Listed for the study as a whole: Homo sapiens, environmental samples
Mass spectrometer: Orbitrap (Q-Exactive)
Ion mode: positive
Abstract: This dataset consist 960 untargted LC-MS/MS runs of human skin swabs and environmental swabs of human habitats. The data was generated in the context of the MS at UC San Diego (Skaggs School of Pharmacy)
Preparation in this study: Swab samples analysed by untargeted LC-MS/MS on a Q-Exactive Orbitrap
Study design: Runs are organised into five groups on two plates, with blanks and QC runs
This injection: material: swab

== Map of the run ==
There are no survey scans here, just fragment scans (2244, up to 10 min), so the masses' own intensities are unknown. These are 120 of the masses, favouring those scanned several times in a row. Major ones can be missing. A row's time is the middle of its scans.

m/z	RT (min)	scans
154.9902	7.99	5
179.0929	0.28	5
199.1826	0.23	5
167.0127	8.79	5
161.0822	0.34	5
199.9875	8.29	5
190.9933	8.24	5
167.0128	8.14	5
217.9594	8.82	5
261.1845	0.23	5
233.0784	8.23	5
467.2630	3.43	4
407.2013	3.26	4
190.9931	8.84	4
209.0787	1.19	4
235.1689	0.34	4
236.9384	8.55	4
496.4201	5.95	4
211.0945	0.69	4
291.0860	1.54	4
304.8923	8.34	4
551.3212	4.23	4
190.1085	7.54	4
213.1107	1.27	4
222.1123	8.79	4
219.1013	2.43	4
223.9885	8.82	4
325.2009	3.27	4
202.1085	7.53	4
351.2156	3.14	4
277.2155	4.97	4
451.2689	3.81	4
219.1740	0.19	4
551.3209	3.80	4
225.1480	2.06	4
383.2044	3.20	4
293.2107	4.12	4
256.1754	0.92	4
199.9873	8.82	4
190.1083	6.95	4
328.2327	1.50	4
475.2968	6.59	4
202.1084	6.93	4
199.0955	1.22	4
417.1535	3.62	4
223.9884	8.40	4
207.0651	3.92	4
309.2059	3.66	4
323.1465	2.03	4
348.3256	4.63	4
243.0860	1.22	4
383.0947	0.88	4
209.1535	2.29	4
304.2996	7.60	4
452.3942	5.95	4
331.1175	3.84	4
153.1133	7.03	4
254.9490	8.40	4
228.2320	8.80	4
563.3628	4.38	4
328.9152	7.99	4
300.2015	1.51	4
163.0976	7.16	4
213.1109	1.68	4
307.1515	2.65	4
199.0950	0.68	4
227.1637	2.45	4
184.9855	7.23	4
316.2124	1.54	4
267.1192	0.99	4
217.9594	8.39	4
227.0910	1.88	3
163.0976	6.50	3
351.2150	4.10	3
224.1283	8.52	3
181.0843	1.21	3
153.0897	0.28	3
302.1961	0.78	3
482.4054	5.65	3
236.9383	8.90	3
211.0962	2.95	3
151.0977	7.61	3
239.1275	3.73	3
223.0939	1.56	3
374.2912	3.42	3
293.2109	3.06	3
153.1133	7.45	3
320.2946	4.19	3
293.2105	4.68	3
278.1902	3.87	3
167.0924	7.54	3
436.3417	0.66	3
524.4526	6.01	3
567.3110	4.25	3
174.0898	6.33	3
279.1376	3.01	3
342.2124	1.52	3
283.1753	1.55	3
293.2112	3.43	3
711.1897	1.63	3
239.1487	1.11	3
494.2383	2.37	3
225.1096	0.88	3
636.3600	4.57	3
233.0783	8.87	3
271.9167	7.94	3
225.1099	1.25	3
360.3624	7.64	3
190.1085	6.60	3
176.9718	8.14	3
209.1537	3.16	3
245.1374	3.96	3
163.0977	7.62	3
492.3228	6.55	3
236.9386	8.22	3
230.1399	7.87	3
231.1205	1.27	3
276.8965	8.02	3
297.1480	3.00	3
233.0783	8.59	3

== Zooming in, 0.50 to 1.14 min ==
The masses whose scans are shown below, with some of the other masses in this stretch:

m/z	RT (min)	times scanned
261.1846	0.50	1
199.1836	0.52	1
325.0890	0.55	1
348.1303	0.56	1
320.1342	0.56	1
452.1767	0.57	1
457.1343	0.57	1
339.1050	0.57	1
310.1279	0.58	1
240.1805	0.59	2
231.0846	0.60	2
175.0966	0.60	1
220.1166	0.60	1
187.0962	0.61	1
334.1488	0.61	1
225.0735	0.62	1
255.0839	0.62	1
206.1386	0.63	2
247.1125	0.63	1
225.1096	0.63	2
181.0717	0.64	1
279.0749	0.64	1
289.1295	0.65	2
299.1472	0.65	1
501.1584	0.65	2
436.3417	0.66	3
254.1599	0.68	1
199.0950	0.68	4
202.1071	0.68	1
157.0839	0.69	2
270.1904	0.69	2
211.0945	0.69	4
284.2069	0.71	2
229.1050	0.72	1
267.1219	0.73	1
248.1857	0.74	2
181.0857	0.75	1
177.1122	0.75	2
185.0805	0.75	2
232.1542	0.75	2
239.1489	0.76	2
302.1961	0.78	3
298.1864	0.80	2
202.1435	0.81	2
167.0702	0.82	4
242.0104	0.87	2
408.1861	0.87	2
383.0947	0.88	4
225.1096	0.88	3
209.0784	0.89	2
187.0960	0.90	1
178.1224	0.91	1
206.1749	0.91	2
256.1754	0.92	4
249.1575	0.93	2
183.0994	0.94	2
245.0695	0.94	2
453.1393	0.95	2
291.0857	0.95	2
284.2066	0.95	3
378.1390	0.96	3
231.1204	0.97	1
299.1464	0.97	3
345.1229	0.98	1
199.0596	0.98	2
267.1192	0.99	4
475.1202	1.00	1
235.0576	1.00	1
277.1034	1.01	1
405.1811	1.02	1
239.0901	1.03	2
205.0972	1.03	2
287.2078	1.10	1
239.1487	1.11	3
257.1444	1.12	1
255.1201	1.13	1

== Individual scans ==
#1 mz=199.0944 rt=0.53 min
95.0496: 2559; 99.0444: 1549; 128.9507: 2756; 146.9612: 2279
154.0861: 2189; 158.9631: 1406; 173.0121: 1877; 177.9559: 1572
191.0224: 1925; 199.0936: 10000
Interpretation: Low-mass fragments fit 154.0861 C8H12NO2+. No confident formula. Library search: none.

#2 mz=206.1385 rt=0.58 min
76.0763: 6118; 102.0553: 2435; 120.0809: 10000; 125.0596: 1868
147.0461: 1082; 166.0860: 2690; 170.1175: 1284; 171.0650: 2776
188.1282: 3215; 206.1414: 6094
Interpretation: Neutral losses: H2O to 188.1282, 2 H2O to 170.1175. Candidate ion formulas, none certain: C9H20NO4+ 0.91. If C9H20NO4+: assigned product ions: 188.1282 C9H18NO3+, 170.1175 C9H16NO2+, 125.0596 C7H9O2+, 120.0809 C8H10N+, 102.0553 C4H8NO2+, 76.0763 C3H10NO+. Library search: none.

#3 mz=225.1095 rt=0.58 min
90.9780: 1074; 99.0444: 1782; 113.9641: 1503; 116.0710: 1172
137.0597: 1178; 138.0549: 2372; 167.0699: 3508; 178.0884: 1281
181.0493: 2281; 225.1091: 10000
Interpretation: Low-mass fragments fit 116.0710 C5H10NO2+, 99.0444 C5H7O2+. No confident formula. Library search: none.

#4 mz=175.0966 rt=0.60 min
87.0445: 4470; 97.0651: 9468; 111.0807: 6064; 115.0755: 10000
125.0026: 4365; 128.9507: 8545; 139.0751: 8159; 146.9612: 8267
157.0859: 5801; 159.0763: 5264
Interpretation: Ion C8H15O4+, likely [M+H]+ of C8H14O4; structure open.

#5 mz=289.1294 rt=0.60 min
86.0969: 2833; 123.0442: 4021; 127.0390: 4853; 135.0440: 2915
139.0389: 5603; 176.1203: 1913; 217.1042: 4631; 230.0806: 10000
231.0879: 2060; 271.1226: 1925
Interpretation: Candidate ion formulas, none certain: C14H17N4O3+ 0.90. The first would be C14H16N4O3 as [M+H]+. If C14H17N4O3+: fragments: 231.0879 C11H11N4O2+, 230.0806 C13H12NO3+, 139.0389 C7H7O3+, 135.0440 C8H7O2+, 127.0390 C6H7O3+, 123.0442 C7H7O2+, 86.0969 C5H12N+. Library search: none.

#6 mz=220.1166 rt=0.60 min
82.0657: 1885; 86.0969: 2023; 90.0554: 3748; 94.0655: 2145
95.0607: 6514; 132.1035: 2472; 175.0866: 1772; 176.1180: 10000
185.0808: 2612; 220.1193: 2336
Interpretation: Ion formula probably C9H18NO5+. Much of the strong signal is not assigned to this ion.

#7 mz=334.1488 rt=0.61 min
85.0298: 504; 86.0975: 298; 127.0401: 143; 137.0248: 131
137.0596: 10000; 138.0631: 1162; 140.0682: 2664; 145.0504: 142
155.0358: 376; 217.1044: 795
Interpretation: [M+NH4]+ of C14H20O8; a weak lead is vanilloloside, COc1cc(CO)ccc1OC1OC(CO)C(O)C(O)C1O or something close to it.
Fragment ions:
137.0596 = C8H9O2+
Chance of each structure for C14H20O8 [M+NH4]+:
vanilloloside, COc1cc(CO)ccc1OC1OC(CO)C(O)C(O)C1O 0.25
COc1ccc(CO)cc1OC1OC(CO)C(O)C(O)C1O (in silico) 0.03
other 0.72

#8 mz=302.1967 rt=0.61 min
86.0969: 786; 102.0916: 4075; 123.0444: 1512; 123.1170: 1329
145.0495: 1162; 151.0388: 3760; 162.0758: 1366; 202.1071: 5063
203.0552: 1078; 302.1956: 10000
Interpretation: Ion formula probably C15H28NO5+.
Fragment ions:
86.0969 = C5H12N+
102.0916 = C5H12NO+
123.0444 = C7H7O2+
123.1170 = C9H15+
145.0495 = C6H9O4+
151.0388 = C8H7O3+
162.0758 = C6H12NO4+
202.1071 = C9H16NO4+
302.1956 = C15H28NO5+ (precursor)
Chance of each structure for C15H27NO5 [M+H]+:
CC1(C)CC(O)CC(C)(C)N1CCOC(=O)CCC(=O)O 0.22
CC1(C)CC(O)CC(C)(C)N1CCOC(=O)CCOC=O 0.08
other 0.70

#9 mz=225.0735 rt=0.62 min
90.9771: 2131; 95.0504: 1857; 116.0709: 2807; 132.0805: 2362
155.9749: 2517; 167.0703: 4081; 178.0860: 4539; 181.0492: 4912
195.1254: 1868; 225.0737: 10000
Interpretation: Ion formula probably C9H14NaO5+. This ion alone may not settle the call.

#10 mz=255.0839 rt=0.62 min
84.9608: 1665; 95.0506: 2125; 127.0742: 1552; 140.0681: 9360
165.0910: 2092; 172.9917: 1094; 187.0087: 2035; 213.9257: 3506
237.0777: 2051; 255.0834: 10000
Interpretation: The ion is C10H16NaO6+. This ion alone may not settle the call.

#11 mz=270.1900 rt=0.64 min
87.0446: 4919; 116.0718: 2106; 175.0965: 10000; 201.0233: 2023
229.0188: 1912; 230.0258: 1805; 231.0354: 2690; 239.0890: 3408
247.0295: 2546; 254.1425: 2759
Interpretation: Ion formula probably C11H28NO6+. This scan alone may not settle the call.

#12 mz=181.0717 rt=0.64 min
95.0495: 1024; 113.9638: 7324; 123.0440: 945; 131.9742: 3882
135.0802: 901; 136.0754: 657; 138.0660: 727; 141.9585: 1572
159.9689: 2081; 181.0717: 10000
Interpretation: Ion formula probably C7H9N4O2+. Much of the strong signal is not assigned to this ion.

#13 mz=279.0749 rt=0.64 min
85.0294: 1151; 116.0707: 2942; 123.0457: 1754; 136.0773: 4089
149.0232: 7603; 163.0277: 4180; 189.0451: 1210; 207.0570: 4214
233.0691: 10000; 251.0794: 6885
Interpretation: Neutral losses: CO to 251.0794, CH2O2 to 233.0691. Low-mass fragments fit 116.0707 C5H10NO2+. No confident formula. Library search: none.

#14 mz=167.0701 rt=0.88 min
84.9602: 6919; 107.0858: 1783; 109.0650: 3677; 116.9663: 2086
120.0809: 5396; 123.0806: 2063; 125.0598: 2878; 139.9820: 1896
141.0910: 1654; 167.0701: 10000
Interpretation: Neutral losses: C2H2O to 125.0598, CO2 to 123.0806. Low-mass fragments fit 125.0598 C7H9O2+, 123.0806 C8H11O+, 109.0650 C7H9O+, 107.0858 C8H11+. No confident formula. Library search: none.

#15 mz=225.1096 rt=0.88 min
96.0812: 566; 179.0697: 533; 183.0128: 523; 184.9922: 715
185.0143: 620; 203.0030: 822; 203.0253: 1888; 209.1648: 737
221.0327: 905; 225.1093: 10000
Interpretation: Ion formula probably C10H18NaO4+.

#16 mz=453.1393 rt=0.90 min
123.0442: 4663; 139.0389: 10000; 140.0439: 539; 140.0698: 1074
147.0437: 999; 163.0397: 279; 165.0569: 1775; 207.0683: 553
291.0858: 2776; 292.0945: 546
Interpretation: [M+H]+ of C21H24O11; a weak lead is Catechin 7-O-glucopyranoside, OCC1OC(Oc2cc(O)c3c(c2)OC(c2ccc(O)c(O)c2)C(O)C3)C(O)C(O)C1O or something close to it. Class: Flavonoids.
Fragment ions:
123.0442 = C7H7O2+
139.0389 = C7H7O3+
147.0437 = C9H7O2+
291.0858 = C15H15O6+

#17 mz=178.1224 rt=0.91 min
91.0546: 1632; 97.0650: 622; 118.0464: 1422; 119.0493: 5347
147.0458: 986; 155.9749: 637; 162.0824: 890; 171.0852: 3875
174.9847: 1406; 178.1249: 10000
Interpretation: Neutral losses: C3H9N to 119.0493. Low-mass fragments fit 97.0650 C6H9O+, 91.0546 C7H7+. Often a marker: 91.0546 (benzyl or tropylium); isomers are possible. No confident formula. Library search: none.

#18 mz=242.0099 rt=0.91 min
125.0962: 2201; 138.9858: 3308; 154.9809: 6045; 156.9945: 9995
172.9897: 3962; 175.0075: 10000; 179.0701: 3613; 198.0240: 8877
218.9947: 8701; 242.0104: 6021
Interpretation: Likely iron adduct ion: FeC8H12NO4+.

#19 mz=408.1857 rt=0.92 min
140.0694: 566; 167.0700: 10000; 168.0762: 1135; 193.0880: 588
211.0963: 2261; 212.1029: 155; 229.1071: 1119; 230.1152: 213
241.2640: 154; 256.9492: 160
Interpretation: [M+NH4]+ of C17H26O10; a weak lead is COc1cc(CC(O)CO)cc(OC)c1OC1OC(CO)C(O)C(O)C1O or something close to it.
Fragment ions:
167.0700 = C9H11O3+
211.0963 = C11H15O4+
229.1071 = C11H17O5+

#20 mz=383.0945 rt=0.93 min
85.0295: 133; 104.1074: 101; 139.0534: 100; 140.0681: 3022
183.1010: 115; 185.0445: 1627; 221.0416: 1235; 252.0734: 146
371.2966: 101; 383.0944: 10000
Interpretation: The ion is C15H20NaO10+.

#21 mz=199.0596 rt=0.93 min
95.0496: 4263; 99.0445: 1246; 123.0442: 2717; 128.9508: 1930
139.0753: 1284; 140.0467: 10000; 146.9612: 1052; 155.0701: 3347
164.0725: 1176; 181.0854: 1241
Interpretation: Ion C9H11O5+, likely [M+H]+ of C9H10O5; structure open. This scan alone may not settle the call.
Fragment ions:
95.0496 = C6H7O+
99.0445 = C5H7O2+
123.0442 = C7H7O2+ loss of C2H4O3
140.0467 = C7H8O3+•
155.0701 = C8H11O3+ loss of CO2
Chance of each structure for C9H10O5 [M+H]+:
Syringic acid, COc1cc(C(=O)O)cc(OC)c1O 0.27
3-Hydroxy-4,5-dimethoxybenzoic acid, COc1cc(C(=O)O)cc(O)c1OC 0.13
other 0.60

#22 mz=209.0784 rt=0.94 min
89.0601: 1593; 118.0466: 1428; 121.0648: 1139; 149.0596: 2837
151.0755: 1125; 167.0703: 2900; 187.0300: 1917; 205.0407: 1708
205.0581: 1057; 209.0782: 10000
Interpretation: Ion formula probably C9H14NaO4+. This scan alone may not settle the call.

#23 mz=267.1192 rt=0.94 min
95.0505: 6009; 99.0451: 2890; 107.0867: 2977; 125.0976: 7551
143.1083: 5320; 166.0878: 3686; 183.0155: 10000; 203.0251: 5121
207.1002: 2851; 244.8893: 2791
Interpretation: No confident formula. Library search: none.

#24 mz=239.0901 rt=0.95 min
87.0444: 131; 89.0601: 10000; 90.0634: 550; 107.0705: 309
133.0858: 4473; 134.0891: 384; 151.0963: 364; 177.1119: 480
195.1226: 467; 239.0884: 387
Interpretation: Ion formula probably C12H15O5+. This scan alone may not settle the call.
Fragment ions:
89.0601 = C4H9O2+

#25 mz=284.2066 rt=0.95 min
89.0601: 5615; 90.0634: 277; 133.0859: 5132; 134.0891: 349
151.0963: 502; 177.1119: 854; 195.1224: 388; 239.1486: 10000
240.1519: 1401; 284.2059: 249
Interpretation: Tentatively 3,6,9,12,15-Pentaoxaheptadecan-1-ol, CCOCCOCCOCCOCCOCCO (C12H26O6, [M+NH4]+). Class: Organooxygen compounds.
Fragment ions:
89.0601 = C4H9O2+
133.0859 = C6H13O3+
151.0963 = C6H15O4+
239.1486 = C10H23O6+ loss of C2H7N
284.2059 = C12H30NO6+ (precursor)
Chance of each structure for C12H26O6 [M+NH4]+:
3,6,9,12,15-Pentaoxaheptadecan-1-ol, CCOCCOCCOCCOCCOCCO 0.55
other 0.45

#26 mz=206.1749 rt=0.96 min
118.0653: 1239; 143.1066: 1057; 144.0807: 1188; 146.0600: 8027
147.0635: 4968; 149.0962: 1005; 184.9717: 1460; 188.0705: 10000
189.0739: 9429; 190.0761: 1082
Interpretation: Ion formula probably C10H24NO3+. Much of the strong signal is not assigned to this ion.

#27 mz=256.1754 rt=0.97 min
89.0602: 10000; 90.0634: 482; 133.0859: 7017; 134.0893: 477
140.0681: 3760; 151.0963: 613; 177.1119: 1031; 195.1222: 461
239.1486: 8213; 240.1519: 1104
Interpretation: [M+NH4]+ of C10H22O6, probably pentaethylene glycol, OCCOCCOCCOCCOCCO. Class: Organooxygen compounds.
Fragment ions:
89.0602 = C4H9O2+ (*CCOCCO)
133.0859 = C6H13O3+ (*CCOCCOCCO)
151.0963 = C6H15O4+ (*OCCOCCOCCO)
177.1119 = C8H17O4+ (*CCOCCOCCOCCO)
195.1222 = C8H19O5+ (*OCCOCCOCCOCCO)
239.1486 = C10H23O6+ loss of NH3
Chance of each structure for C10H22O6 [M+NH4]+:
pentaethylene glycol, OCCOCCOCCOCCOCCO 0.89
other 0.11

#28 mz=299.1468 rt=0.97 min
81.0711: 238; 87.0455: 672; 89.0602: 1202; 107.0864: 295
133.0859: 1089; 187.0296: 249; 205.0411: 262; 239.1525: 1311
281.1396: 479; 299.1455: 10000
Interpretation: Ion formula probably C13H24NaO6+. This scan alone may not settle the call.

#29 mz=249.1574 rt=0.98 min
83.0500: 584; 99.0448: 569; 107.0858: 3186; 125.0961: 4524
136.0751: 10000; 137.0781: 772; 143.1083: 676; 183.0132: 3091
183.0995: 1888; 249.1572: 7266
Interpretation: Ion formula probably C12H22N2NaO2+.
Fragment ions:
83.0500 = C5H7O+
99.0448 = C5H7O2+
107.0858 = C8H11+
125.0961 = C8H13O+
136.0751 = C8H10NO+
249.1572 = C12H22N2NaO2+ (precursor)

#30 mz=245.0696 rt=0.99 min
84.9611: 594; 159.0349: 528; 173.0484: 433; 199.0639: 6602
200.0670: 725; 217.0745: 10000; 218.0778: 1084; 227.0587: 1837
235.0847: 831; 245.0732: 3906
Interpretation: Likely metal adduct ion.

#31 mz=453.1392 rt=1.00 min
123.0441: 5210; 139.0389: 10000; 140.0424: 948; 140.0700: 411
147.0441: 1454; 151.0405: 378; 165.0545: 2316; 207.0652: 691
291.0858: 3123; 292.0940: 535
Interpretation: [M+H]+ of C21H24O11; a weak lead is Catechin 7-O-glucopyranoside, OCC1OC(Oc2cc(O)c3c(c2)OC(c2ccc(O)c(O)c2)C(O)C3)C(O)C(O)C1O or something close to it. Class: Flavonoids.
Fragment ions:
123.0441 = C7H7O2+
139.0389 = C7H7O3+
147.0441 = C9H7O2+
165.0545 = C9H9O3+
207.0652 = C11H11O4+
291.0858 = C15H15O6+

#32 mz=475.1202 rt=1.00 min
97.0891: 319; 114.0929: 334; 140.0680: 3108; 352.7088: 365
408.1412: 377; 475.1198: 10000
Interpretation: Comes out with scan 16, and together they fit one molecule, C21H24O11, as [M+H]+ there and [M+Na]+ here. That would make the ion C21H24NaO11+.

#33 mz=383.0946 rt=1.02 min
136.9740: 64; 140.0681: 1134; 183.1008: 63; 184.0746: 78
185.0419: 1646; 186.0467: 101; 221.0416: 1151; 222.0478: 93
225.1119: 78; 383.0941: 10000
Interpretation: Ion C15H20NaO10+, likely [M+Na]+ of C15H20O10; structure open.
Fragment ions:
185.0419 = C6H10NaO5+
221.0416 = C9H10NaO5+
225.1119 = C12H17O4+
383.0941 = C15H20NaO10+ (precursor)
Chance of each structure for C15H20O10 [M+Na]+:
Benzoic acid + 1O, 2MeO, O-Hex, COc1cc(C(=O)OC2OC(CO)C(O)C(O)C2O)cc(OC)c1O 0.11
Glucosyringic acid, COc1cc(C(=O)O)cc(OC)c1OC1OC(CO)C(O)C(O)C1O 0.10
COc1cc(C(=O)OC2OC(CO)C(O)C(O)C2O)cc(O)c1OC 0.06
other 0.73

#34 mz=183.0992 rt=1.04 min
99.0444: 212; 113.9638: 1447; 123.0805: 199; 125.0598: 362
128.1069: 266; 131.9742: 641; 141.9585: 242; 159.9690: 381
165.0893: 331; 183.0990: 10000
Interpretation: Ion formula probably C6H11N6O+. This scan alone may not settle the call.

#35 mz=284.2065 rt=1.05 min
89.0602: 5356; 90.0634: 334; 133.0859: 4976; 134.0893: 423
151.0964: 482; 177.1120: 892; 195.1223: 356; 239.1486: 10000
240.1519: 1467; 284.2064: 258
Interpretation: Tentatively 3,6,9,12,15-Pentaoxaheptadecan-1-ol, CCOCCOCCOCCOCCOCCO (C12H26O6, [M+NH4]+). Class: Organooxygen compounds.
Fragment ions:
89.0602 = C4H9O2+
133.0859 = C6H13O3+
151.0964 = C6H15O4+
239.1486 = C10H23O6+ loss of C2H7N
284.2064 = C12H30NO6+ (precursor)
Chance of each structure for C12H26O6 [M+NH4]+:
3,6,9,12,15-Pentaoxaheptadecan-1-ol, CCOCCOCCOCCOCCOCCO 0.55
other 0.45

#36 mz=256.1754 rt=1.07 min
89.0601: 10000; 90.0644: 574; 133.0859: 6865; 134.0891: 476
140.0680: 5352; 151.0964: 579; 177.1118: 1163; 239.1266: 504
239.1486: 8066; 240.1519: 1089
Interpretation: [M+NH4]+ of C10H22O6, probably pentaethylene glycol, OCCOCCOCCOCCOCCO. Class: Organooxygen compounds.
Fragment ions:
89.0601 = C4H9O2+ (*CCOCCO)
133.0859 = C6H13O3+ (*CCOCCOCCO)
151.0964 = C6H15O4+ (*OCCOCCOCCO)
177.1118 = C8H17O4+ (*CCOCCOCCOCCO)
239.1486 = C10H23O6+ loss of NH3
Chance of each structure for C10H22O6 [M+NH4]+:
pentaethylene glycol, OCCOCCOCCOCCOCCO 0.82
other 0.18

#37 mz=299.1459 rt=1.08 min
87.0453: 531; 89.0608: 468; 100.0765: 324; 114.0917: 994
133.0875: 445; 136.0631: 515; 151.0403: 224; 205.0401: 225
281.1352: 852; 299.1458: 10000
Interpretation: Ion formula probably C13H24NaO6+. This scan alone may not settle the call.

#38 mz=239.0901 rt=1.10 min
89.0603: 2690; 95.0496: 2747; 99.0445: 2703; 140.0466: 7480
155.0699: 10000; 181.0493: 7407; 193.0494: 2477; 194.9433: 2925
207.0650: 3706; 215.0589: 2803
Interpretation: Ion formula probably C12H15O5+. This scan alone may not settle the call.
Fragment ions:
89.0603 = C4H9O2+
95.0496 = C6H7O+
99.0445 = C5H7O2+
140.0466 = C7H8O3+•
155.0699 = C8H11O3+ loss of C4H4O2
181.0493 = C9H9O4+ loss of C3H6O
193.0494 = C10H9O4+ loss of C2H6O
207.0650 = C11H11O4+ loss of CH4O

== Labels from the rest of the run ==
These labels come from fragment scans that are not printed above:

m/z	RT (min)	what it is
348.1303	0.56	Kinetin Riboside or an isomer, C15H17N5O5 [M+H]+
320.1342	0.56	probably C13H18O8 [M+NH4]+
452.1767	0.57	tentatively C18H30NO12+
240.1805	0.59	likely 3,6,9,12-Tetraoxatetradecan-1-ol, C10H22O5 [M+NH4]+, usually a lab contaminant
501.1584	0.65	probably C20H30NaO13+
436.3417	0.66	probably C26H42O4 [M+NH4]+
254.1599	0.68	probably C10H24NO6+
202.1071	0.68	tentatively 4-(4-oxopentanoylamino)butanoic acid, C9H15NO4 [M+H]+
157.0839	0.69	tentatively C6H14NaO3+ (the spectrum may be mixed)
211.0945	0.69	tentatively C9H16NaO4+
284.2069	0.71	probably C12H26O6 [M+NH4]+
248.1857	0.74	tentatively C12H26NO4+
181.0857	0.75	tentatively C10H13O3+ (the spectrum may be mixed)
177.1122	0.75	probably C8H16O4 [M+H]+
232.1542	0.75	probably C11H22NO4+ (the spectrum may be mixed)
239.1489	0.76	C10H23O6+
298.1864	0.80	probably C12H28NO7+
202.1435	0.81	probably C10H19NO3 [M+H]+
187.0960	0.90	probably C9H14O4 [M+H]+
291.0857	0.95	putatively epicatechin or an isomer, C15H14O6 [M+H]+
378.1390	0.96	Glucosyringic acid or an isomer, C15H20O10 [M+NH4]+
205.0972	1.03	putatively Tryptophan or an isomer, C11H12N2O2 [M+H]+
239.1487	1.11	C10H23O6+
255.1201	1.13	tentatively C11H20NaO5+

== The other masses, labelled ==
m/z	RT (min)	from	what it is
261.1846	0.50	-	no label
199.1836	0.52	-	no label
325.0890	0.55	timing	probably [M+Na]+ of the molecule that gives 320.1342 (C13H18O8)
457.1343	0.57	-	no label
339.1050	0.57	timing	probably [M+Na]+ of the molecule that gives 334.1488 (tentatively vanilloloside or an isomer)
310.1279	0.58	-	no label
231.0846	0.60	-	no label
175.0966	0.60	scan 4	probably C8H14O4 [M+H]+
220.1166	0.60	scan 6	tentatively C9H18NO5+ (the spectrum may be mixed)
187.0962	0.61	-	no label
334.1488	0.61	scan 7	tentatively vanilloloside or an isomer, C14H20O8 [M+NH4]+
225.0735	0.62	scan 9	tentatively C9H14NaO5+
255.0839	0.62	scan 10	probably C10H16NaO6+
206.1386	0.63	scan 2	no label
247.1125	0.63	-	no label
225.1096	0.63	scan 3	no label
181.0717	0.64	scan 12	tentatively C7H9N4O2+ (the spectrum may be mixed)
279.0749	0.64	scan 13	no label
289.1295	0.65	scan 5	no label
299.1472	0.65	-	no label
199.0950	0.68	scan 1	no label
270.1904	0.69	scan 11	tentatively C11H28NO6+
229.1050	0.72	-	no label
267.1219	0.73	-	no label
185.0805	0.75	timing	probably [M+H-NH3]+ of the molecule that gives 202.1071 (tentatively 4-(4-oxopentanoylamino)butanoic acid)
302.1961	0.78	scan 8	tentatively C15H28NO5+
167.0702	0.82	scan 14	no label
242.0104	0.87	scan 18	probably an iron adduct ion
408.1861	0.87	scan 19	tentatively COc1cc(CC(O)CO)cc(OC)c1OC1OC(CO)C(O)C(O)C1O or an isomer, C17H26O10 [M+NH4]+
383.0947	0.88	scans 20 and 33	probably C15H20O10 [M+Na]+
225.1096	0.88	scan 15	tentatively C10H18NaO4+
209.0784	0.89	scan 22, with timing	probably [M+Na]+ of the molecule that gives 187.0960 (C9H14O4)
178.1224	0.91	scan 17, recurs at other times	no label (perhaps background, or a peak's tail)
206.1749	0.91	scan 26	tentatively C10H24NO3+ (the spectrum may be mixed)
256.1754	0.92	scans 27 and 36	likely pentaethylene glycol, C10H22O6 [M+NH4]+, usually a lab contaminant
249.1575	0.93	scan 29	tentatively C12H22N2NaO2+
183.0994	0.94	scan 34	tentatively C6H11N6O+
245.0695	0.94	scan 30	probably a metal adduct ion
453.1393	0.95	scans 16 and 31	tentatively Catechin 7-O-glucopyranoside or an isomer, C21H24O11 [M+H]+
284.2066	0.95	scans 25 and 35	tentatively 3,6,9,12,15-Pentaoxaheptadecan-1-ol, C12H26O6 [M+NH4]+, usually a lab contaminant
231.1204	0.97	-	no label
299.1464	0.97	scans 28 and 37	tentatively C13H24NaO6+
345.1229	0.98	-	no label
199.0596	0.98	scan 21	probably C9H10O5 [M+H]+
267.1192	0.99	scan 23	no label
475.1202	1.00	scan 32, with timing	probably [M+Na]+ of the molecule that gives 453.1393 (tentatively Catechin 7-O-glucopyranoside or an isomer)
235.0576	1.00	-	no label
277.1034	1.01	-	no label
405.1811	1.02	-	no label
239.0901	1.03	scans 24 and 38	tentatively C12H15O5+
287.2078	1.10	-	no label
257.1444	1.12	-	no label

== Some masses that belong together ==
- At 0.56 min, 2 masses probably come from one molecule, C13H18O8: 320.1342 [M+NH4]+ and 325.0890 [M+Na]+.
- At 0.61 min, 2 masses probably come from one molecule, tentatively vanilloloside or an isomer (C14H20O8): 334.1488 [M+NH4]+ and 339.1050 [M+Na]+.
- At 0.68 min, 2 masses probably come from one molecule, tentatively 4-(4-oxopentanoylamino)butanoic acid (C9H15NO4): 202.1071 [M+H]+ and 185.0805 [M+H-NH3]+.
- At 0.90 min, 2 masses probably come from one molecule, C9H14O4: 187.0960 [M+H]+ and 209.0784 [M+Na]+.
- At 0.95 min, 2 masses probably come from one molecule, tentatively Catechin 7-O-glucopyranoside or an isomer (C21H24O11): 453.1393 [M+H]+ and 475.1202 [M+Na]+.